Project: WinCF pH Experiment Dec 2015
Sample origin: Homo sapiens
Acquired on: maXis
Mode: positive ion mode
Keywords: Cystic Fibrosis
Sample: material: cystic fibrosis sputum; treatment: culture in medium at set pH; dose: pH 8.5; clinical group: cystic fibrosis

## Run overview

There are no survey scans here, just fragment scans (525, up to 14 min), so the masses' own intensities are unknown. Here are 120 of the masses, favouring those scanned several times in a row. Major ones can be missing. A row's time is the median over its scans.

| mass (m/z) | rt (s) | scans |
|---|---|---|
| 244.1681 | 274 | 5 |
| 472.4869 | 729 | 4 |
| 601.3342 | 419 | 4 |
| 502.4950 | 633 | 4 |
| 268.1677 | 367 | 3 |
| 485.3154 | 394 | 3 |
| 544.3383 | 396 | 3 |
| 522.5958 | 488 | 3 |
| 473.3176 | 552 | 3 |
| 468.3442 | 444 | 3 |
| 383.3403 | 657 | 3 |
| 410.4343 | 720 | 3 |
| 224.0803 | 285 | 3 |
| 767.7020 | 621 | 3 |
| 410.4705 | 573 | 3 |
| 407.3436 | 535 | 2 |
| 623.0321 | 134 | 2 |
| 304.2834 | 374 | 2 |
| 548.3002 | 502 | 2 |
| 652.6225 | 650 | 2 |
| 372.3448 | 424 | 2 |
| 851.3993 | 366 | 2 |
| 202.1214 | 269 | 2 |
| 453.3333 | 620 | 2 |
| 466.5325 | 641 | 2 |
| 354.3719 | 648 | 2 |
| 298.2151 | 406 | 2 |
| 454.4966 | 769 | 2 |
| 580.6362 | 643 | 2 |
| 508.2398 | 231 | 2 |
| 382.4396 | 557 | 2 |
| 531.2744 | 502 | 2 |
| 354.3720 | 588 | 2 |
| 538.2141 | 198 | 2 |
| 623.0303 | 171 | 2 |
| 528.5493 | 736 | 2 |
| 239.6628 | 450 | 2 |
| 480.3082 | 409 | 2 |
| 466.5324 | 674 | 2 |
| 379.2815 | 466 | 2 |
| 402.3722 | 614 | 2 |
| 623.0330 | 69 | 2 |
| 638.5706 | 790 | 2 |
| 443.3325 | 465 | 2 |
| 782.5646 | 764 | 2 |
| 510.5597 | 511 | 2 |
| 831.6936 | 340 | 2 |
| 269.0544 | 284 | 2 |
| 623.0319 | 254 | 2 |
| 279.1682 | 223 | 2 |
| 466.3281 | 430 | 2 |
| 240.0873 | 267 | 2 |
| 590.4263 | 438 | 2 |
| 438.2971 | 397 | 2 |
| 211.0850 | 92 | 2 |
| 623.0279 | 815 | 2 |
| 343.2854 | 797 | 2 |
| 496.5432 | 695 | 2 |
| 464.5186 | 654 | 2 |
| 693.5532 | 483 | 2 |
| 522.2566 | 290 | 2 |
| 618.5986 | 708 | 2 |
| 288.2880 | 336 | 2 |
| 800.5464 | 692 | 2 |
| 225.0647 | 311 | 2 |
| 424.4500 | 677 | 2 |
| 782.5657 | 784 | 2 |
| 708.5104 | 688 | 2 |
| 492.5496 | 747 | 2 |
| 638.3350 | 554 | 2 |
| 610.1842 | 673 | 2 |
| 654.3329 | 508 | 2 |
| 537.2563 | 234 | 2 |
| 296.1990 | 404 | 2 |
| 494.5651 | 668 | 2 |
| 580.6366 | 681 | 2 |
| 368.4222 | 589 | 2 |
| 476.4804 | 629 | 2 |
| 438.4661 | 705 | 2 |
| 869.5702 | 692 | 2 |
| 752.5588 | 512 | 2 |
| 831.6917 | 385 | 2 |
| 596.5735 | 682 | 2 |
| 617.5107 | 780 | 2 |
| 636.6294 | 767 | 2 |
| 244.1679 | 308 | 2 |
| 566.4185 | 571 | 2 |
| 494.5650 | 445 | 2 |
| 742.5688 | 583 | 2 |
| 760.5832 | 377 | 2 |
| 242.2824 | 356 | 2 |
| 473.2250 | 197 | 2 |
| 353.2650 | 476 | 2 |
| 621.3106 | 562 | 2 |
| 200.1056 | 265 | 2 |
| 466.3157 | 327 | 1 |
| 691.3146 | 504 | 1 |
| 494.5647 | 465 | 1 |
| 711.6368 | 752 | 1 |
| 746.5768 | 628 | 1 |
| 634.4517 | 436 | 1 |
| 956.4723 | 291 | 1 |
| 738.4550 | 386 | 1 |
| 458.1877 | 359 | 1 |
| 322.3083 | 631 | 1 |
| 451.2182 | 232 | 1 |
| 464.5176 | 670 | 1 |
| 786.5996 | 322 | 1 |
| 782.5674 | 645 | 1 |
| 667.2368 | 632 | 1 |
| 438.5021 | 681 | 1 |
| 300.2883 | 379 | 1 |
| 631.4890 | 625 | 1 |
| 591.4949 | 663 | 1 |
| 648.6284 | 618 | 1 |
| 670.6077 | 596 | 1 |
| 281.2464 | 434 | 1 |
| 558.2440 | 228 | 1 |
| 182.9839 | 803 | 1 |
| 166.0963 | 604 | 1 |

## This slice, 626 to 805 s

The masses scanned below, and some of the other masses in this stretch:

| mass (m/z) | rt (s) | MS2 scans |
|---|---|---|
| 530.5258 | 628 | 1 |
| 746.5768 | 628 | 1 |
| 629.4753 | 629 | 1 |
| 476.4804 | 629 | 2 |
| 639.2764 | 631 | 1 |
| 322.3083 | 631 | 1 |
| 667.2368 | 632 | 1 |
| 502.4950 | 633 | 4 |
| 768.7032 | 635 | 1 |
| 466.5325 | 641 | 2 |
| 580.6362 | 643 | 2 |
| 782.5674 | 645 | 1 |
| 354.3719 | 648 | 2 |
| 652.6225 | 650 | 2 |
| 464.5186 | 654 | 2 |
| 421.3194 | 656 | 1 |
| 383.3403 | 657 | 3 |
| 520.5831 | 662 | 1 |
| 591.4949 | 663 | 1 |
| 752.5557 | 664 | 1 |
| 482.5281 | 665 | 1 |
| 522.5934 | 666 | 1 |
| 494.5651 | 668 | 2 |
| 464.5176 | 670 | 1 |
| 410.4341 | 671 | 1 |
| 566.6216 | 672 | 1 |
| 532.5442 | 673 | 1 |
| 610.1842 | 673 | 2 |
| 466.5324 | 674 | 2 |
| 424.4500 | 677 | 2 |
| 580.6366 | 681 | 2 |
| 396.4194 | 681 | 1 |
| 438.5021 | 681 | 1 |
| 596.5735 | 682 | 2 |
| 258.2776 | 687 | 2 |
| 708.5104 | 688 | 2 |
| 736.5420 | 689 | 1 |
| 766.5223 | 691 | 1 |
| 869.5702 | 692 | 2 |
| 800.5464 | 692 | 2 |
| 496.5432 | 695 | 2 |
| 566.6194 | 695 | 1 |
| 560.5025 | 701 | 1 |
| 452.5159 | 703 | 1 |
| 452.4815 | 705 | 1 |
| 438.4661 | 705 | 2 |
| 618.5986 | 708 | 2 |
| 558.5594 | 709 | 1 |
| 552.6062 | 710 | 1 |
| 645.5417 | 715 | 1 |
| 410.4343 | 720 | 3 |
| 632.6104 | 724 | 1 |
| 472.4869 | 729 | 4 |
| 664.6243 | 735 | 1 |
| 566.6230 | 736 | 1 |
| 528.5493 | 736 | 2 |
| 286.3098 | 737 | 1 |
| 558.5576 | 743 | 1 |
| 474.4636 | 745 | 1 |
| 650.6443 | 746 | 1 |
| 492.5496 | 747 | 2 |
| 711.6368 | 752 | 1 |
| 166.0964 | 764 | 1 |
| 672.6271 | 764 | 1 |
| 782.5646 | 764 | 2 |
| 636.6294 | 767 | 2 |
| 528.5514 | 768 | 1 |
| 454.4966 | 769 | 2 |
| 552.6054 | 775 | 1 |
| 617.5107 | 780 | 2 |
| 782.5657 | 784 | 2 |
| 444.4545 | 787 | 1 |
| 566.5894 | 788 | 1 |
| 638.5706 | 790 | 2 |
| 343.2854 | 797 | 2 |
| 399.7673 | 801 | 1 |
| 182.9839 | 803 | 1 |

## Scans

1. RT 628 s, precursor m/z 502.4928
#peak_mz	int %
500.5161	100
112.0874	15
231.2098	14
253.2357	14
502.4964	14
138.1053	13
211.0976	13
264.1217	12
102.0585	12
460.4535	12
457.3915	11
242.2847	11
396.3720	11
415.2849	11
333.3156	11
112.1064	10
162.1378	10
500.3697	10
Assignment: Best ion formula, uncertain: C32H65NNaO+. This ion alone may not settle the call.

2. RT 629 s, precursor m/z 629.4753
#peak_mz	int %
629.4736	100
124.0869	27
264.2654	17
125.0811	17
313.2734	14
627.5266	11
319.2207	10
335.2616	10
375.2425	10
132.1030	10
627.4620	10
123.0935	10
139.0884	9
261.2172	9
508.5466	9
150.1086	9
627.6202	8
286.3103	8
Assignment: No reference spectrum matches. No formula scored well. By mass alone: 125.0811 C5H9N4+.

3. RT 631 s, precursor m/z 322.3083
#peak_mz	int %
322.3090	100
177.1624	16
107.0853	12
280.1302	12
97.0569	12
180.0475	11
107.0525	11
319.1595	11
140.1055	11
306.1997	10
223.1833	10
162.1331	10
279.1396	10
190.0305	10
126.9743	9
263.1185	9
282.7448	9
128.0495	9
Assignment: Best ion formula, uncertain: C21H40NO+.

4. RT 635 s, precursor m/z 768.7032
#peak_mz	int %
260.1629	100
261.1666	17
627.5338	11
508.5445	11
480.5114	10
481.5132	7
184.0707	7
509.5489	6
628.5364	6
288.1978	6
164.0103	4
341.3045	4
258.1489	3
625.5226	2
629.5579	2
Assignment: Best ion formula, uncertain: C47H94NO6+. Estimated probability 0.83.
Peak formulas, by exact mass: 260.1629 C16H22NO2+; 480.5114 C32H66NO+; 508.5445 C34H70NO+

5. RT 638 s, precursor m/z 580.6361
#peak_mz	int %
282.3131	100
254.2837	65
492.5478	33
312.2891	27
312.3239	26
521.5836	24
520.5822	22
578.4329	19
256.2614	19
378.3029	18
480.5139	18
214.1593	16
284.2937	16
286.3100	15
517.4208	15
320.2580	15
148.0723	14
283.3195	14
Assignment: Best ion formula, uncertain: C39H82NO+. Much of the strong signal is not assigned to this ion.

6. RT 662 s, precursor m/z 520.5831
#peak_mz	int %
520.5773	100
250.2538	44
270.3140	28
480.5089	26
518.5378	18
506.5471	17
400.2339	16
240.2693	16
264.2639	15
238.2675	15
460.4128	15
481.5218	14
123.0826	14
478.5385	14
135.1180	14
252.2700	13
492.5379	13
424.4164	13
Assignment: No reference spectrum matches. No formula scored well. Losses from the precursor: C3H6 to 478.5385.

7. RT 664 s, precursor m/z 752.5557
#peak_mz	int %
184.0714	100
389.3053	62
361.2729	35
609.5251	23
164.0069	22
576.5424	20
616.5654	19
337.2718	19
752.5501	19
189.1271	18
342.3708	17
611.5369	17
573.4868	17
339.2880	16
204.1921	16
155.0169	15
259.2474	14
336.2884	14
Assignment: Best ion formula, uncertain: C43H79NO7P+. Estimated probability 0.58. Class: Glycerophospholipids.
Peak formulas, by exact mass: 184.0714 C5H15NO4P+; 189.1271 C13H17O+; 336.2884 C21H38NO2+; 337.2718 C21H37O3+; 339.2880 C21H39O3+; 342.3708 C22H48NO+; 361.2729 C23H37O3+; 389.3053 C25H41O3+; 573.4868 C37H65O4+; 609.5251 C41H69O3+; 611.5369 C41H71O3+; 616.5654 C40H74NO3+; 752.5501 C43H79NO7P+ precursor

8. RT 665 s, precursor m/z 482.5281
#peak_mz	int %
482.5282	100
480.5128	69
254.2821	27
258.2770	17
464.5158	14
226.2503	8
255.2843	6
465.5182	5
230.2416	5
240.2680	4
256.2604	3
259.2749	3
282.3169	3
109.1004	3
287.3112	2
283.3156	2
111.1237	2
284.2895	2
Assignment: Likely formula C32H67NO ([M+H]+, ion C32H68NO+).

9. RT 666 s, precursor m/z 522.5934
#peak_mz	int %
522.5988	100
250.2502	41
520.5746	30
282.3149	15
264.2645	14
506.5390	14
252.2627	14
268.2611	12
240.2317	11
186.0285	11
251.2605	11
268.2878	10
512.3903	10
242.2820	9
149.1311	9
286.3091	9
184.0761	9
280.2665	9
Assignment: Best ion formula, uncertain: C36H76N+. Much of the strong signal is not assigned to this ion.

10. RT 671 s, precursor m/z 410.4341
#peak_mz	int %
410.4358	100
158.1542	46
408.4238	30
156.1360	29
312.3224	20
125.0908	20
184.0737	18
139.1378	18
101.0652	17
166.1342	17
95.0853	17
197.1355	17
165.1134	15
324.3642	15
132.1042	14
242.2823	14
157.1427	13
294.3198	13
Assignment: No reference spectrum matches. No formula scored well. By mass alone: 158.1542 C9H20NO+, 95.0853 C7H11+.

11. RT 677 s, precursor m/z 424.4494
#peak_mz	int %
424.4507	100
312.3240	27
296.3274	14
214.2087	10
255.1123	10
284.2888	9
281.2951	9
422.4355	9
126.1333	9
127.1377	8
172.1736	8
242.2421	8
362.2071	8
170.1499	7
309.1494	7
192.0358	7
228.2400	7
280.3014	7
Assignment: Best ion formula, uncertain: C28H58NO+.

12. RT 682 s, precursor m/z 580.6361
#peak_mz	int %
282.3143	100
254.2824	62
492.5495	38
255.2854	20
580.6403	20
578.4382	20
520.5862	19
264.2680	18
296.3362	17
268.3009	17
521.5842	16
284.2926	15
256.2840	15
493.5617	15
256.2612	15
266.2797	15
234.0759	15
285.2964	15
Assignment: Best ion formula, uncertain: C39H82NO+.

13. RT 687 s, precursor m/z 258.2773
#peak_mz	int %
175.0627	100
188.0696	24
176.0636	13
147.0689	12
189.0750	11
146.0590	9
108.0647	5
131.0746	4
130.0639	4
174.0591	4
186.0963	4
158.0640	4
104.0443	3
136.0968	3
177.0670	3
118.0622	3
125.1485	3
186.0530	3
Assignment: Best ion formula, uncertain: C16H36NO+. A better scan would help confirm this. Much of the strong signal is not assigned to this ion.

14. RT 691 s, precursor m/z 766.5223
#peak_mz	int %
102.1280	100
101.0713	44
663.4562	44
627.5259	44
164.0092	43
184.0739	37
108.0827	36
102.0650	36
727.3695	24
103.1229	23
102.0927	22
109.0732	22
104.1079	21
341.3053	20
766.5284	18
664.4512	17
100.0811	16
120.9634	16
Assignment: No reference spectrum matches. No formula scored well. By mass alone: 103.1229 C5H15N2+, 102.1280 C6H16N+, 102.0650 C3H8N3O+, 101.0713 C4H9N2O+.

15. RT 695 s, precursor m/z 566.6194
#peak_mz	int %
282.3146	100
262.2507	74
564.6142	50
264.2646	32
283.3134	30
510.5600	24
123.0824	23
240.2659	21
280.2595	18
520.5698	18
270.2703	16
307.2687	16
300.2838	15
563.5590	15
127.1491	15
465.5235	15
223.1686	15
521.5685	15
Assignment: Best ion formula, uncertain: C38H80NO+. A better scan would help confirm this. Much of the strong signal is not assigned to this ion.

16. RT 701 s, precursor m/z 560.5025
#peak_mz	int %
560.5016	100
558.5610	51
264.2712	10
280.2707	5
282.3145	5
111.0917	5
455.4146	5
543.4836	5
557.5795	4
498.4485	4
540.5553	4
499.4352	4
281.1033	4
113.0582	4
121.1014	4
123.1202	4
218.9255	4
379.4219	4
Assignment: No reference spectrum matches. No formula scored well. By mass alone: 121.1014 C9H13+, 111.0917 C6H11N2+.

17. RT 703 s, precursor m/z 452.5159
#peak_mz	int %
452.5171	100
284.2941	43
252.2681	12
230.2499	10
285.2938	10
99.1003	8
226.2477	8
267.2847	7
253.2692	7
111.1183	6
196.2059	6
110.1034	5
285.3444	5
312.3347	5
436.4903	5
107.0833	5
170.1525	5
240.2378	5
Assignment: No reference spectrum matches. No formula scored well.

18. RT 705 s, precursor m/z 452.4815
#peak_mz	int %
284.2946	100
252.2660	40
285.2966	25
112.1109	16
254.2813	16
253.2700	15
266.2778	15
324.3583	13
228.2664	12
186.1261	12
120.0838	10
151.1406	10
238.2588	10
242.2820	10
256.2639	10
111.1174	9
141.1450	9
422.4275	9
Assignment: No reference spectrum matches. Formula candidates: C30H62NO+, score 0.60. If right, neutral C30H61NO, [M+H]+. Assuming C30H62NO+: fragments: 284.2946 C18H38NO+, 256.2639 C16H34NO+, 252.2660 C17H34N+, 242.2820 C16H36N+, 228.2664 C15H34N+, 112.1109 C7H14N+, 111.1174 C8H15+.

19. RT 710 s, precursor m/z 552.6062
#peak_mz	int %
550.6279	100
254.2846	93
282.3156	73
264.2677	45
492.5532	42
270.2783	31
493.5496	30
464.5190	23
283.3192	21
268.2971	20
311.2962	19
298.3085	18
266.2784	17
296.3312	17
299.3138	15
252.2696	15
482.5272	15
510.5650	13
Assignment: Best ion formula, uncertain: C37H78NO+. A better scan would help confirm this.

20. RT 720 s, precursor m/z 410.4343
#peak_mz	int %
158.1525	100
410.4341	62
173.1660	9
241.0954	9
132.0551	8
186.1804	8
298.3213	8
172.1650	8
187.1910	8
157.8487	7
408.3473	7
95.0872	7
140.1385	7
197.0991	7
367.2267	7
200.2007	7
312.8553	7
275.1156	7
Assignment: Best ion formula, uncertain: C27H56NO+. A better scan would help confirm this. Estimated probability 0.77.
Peak formulas, by exact mass: 158.1525 C9H20NO+; 200.2007 C12H26NO+; 410.4341 C27H56NO+ precursor

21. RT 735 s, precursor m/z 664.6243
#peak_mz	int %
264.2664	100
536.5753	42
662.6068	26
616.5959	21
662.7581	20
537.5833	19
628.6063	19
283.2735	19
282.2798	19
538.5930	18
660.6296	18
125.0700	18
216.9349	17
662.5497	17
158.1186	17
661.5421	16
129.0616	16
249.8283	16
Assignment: Best ion formula, uncertain: C42H82NO4+. A better scan would help confirm this.

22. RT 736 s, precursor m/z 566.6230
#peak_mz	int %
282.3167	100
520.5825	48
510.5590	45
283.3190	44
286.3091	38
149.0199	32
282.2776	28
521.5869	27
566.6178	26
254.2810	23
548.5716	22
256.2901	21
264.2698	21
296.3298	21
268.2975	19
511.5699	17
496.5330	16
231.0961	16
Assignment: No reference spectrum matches. No formula scored well. Losses from the precursor: C2H6O to 520.5825, C4H8 to 510.5590.

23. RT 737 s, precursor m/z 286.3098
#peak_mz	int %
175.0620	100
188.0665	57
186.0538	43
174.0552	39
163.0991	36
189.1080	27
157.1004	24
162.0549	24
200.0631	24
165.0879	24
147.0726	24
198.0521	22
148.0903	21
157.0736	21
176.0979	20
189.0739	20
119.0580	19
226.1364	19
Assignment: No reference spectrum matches. No formula scored well.

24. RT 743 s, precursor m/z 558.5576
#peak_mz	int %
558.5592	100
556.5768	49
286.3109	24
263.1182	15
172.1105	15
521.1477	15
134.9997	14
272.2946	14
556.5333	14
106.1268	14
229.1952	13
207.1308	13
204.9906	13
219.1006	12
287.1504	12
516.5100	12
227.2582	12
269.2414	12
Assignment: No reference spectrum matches. No formula scored well. Losses from the precursor: C3H6 to 516.5100.

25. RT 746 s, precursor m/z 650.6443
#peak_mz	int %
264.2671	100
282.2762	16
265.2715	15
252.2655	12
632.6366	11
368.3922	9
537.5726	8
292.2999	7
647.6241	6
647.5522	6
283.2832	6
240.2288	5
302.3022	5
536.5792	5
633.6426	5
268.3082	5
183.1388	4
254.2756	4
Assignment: Fragments are those of a ceramide. Mass fits Cer 18:1;O2/24:0, C42H83NO3, as [M+H]+. Double-bond positions are not determined.
Peak formulas, by exact mass: 264.2671 C18H34N+; 282.2762 C18H36NO+; 292.2999 C20H38N+; 302.3022 C18H40NO2+

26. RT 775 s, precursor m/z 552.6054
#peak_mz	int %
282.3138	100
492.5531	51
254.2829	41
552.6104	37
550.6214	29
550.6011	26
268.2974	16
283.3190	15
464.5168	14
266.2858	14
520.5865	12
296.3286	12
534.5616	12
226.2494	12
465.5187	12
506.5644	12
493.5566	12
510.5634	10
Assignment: Best ion formula, uncertain: C37H78NO+.

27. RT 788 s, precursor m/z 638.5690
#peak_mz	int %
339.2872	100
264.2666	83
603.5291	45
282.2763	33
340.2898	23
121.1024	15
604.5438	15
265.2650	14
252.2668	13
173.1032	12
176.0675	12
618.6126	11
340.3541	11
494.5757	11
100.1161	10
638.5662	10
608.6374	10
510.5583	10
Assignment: Best ion formula, uncertain: C39H76NO5+. Estimated probability 0.81.
Peak formulas, by exact mass: 252.2668 C17H34N+; 264.2666 C18H34N+; 282.2763 C18H36NO+; 339.2872 C21H39O3+; 340.3541 C22H46NO+; 510.5583 C34H72NO+; 603.5291 C39H71O4+; 604.5438 C39H72O4+•; 638.5662 C39H76NO5+ precursor

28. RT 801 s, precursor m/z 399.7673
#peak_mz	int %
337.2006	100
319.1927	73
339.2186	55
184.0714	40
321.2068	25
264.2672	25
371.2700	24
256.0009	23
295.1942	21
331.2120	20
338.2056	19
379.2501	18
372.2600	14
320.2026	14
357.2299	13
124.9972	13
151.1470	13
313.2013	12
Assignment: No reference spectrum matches. No formula scored well. By mass alone: 151.1470 C11H19+.

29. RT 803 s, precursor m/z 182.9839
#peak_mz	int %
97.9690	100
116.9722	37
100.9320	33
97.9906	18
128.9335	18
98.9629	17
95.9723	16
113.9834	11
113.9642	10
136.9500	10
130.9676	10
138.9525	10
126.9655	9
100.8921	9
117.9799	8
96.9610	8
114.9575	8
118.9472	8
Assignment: Likely inorganic or metal-containing ion. A better scan would help confirm this. Estimated probability 0.77.

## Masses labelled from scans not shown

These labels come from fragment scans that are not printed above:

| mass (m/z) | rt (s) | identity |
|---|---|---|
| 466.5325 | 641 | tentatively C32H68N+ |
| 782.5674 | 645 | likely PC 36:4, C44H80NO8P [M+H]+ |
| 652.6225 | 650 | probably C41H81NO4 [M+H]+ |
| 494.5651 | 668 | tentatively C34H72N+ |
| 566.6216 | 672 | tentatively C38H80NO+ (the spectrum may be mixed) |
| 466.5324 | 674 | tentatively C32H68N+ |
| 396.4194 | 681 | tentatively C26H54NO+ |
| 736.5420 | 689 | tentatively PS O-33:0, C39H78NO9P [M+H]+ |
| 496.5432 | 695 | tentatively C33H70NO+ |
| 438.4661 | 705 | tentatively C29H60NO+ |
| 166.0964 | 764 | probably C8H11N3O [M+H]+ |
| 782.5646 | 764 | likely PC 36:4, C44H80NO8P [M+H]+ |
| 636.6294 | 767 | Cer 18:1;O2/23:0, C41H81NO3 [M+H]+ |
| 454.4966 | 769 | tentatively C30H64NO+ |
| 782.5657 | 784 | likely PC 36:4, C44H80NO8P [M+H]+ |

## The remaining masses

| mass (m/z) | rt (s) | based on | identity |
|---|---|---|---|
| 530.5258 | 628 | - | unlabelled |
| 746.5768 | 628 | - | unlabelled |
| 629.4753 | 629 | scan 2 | unlabelled |
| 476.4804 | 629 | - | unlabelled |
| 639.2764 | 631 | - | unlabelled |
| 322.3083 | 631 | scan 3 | tentatively C21H40NO+ |
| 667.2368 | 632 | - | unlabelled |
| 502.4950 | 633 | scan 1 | tentatively C32H65NNaO+ |
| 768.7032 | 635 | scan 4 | tentatively C47H94NO6+ |
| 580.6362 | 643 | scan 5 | tentatively C39H82NO+ (the spectrum may be mixed) |
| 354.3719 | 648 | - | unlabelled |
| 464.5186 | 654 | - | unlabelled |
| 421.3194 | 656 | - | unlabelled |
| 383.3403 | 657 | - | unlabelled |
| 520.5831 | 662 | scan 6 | unlabelled |
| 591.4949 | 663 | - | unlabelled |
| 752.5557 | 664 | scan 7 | tentatively C43H79NO7P+ |
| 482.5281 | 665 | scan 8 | probably C32H67NO [M+H]+ |
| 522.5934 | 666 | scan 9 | tentatively C36H76N+ (the spectrum may be mixed) |
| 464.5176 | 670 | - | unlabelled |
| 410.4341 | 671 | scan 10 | unlabelled |
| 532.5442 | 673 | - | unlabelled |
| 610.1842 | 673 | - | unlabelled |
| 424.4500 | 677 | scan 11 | tentatively C28H58NO+ |
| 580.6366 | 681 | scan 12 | tentatively C39H82NO+ |
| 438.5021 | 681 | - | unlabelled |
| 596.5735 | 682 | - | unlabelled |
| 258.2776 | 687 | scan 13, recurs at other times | tentatively C16H36NO+ (the spectrum may be mixed) (perhaps background, or a peak's tail) |
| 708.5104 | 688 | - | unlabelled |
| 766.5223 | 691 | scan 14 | unlabelled |
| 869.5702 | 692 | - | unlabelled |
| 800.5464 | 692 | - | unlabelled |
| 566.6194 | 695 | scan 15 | tentatively C38H80NO+ (the spectrum may be mixed) |
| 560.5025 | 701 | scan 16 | unlabelled |
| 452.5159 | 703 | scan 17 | unlabelled |
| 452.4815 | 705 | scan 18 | unlabelled |
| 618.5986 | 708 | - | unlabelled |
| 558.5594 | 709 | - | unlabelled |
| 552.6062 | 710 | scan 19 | tentatively C37H78NO+ |
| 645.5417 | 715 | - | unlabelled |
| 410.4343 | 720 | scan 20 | tentatively C27H56NO+ |
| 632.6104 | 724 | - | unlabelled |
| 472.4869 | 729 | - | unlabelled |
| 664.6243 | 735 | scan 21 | tentatively C42H82NO4+ |
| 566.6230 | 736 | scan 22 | unlabelled |
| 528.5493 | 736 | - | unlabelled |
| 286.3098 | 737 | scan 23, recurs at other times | unlabelled (perhaps background, or a peak's tail) |
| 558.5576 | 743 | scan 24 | unlabelled |
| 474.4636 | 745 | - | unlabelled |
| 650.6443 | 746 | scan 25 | Cer 18:1;O2/24:0, C42H83NO3 [M+H]+ |
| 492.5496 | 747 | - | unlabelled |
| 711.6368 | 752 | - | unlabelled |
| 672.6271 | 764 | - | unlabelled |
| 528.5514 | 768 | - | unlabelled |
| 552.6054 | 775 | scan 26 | tentatively C37H78NO+ |
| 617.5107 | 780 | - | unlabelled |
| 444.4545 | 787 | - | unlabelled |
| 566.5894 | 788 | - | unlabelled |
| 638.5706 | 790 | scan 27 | tentatively C39H76NO5+ |
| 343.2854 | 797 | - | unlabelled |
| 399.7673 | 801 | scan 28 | unlabelled |
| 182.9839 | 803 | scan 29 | probably an inorganic or metal-containing ion |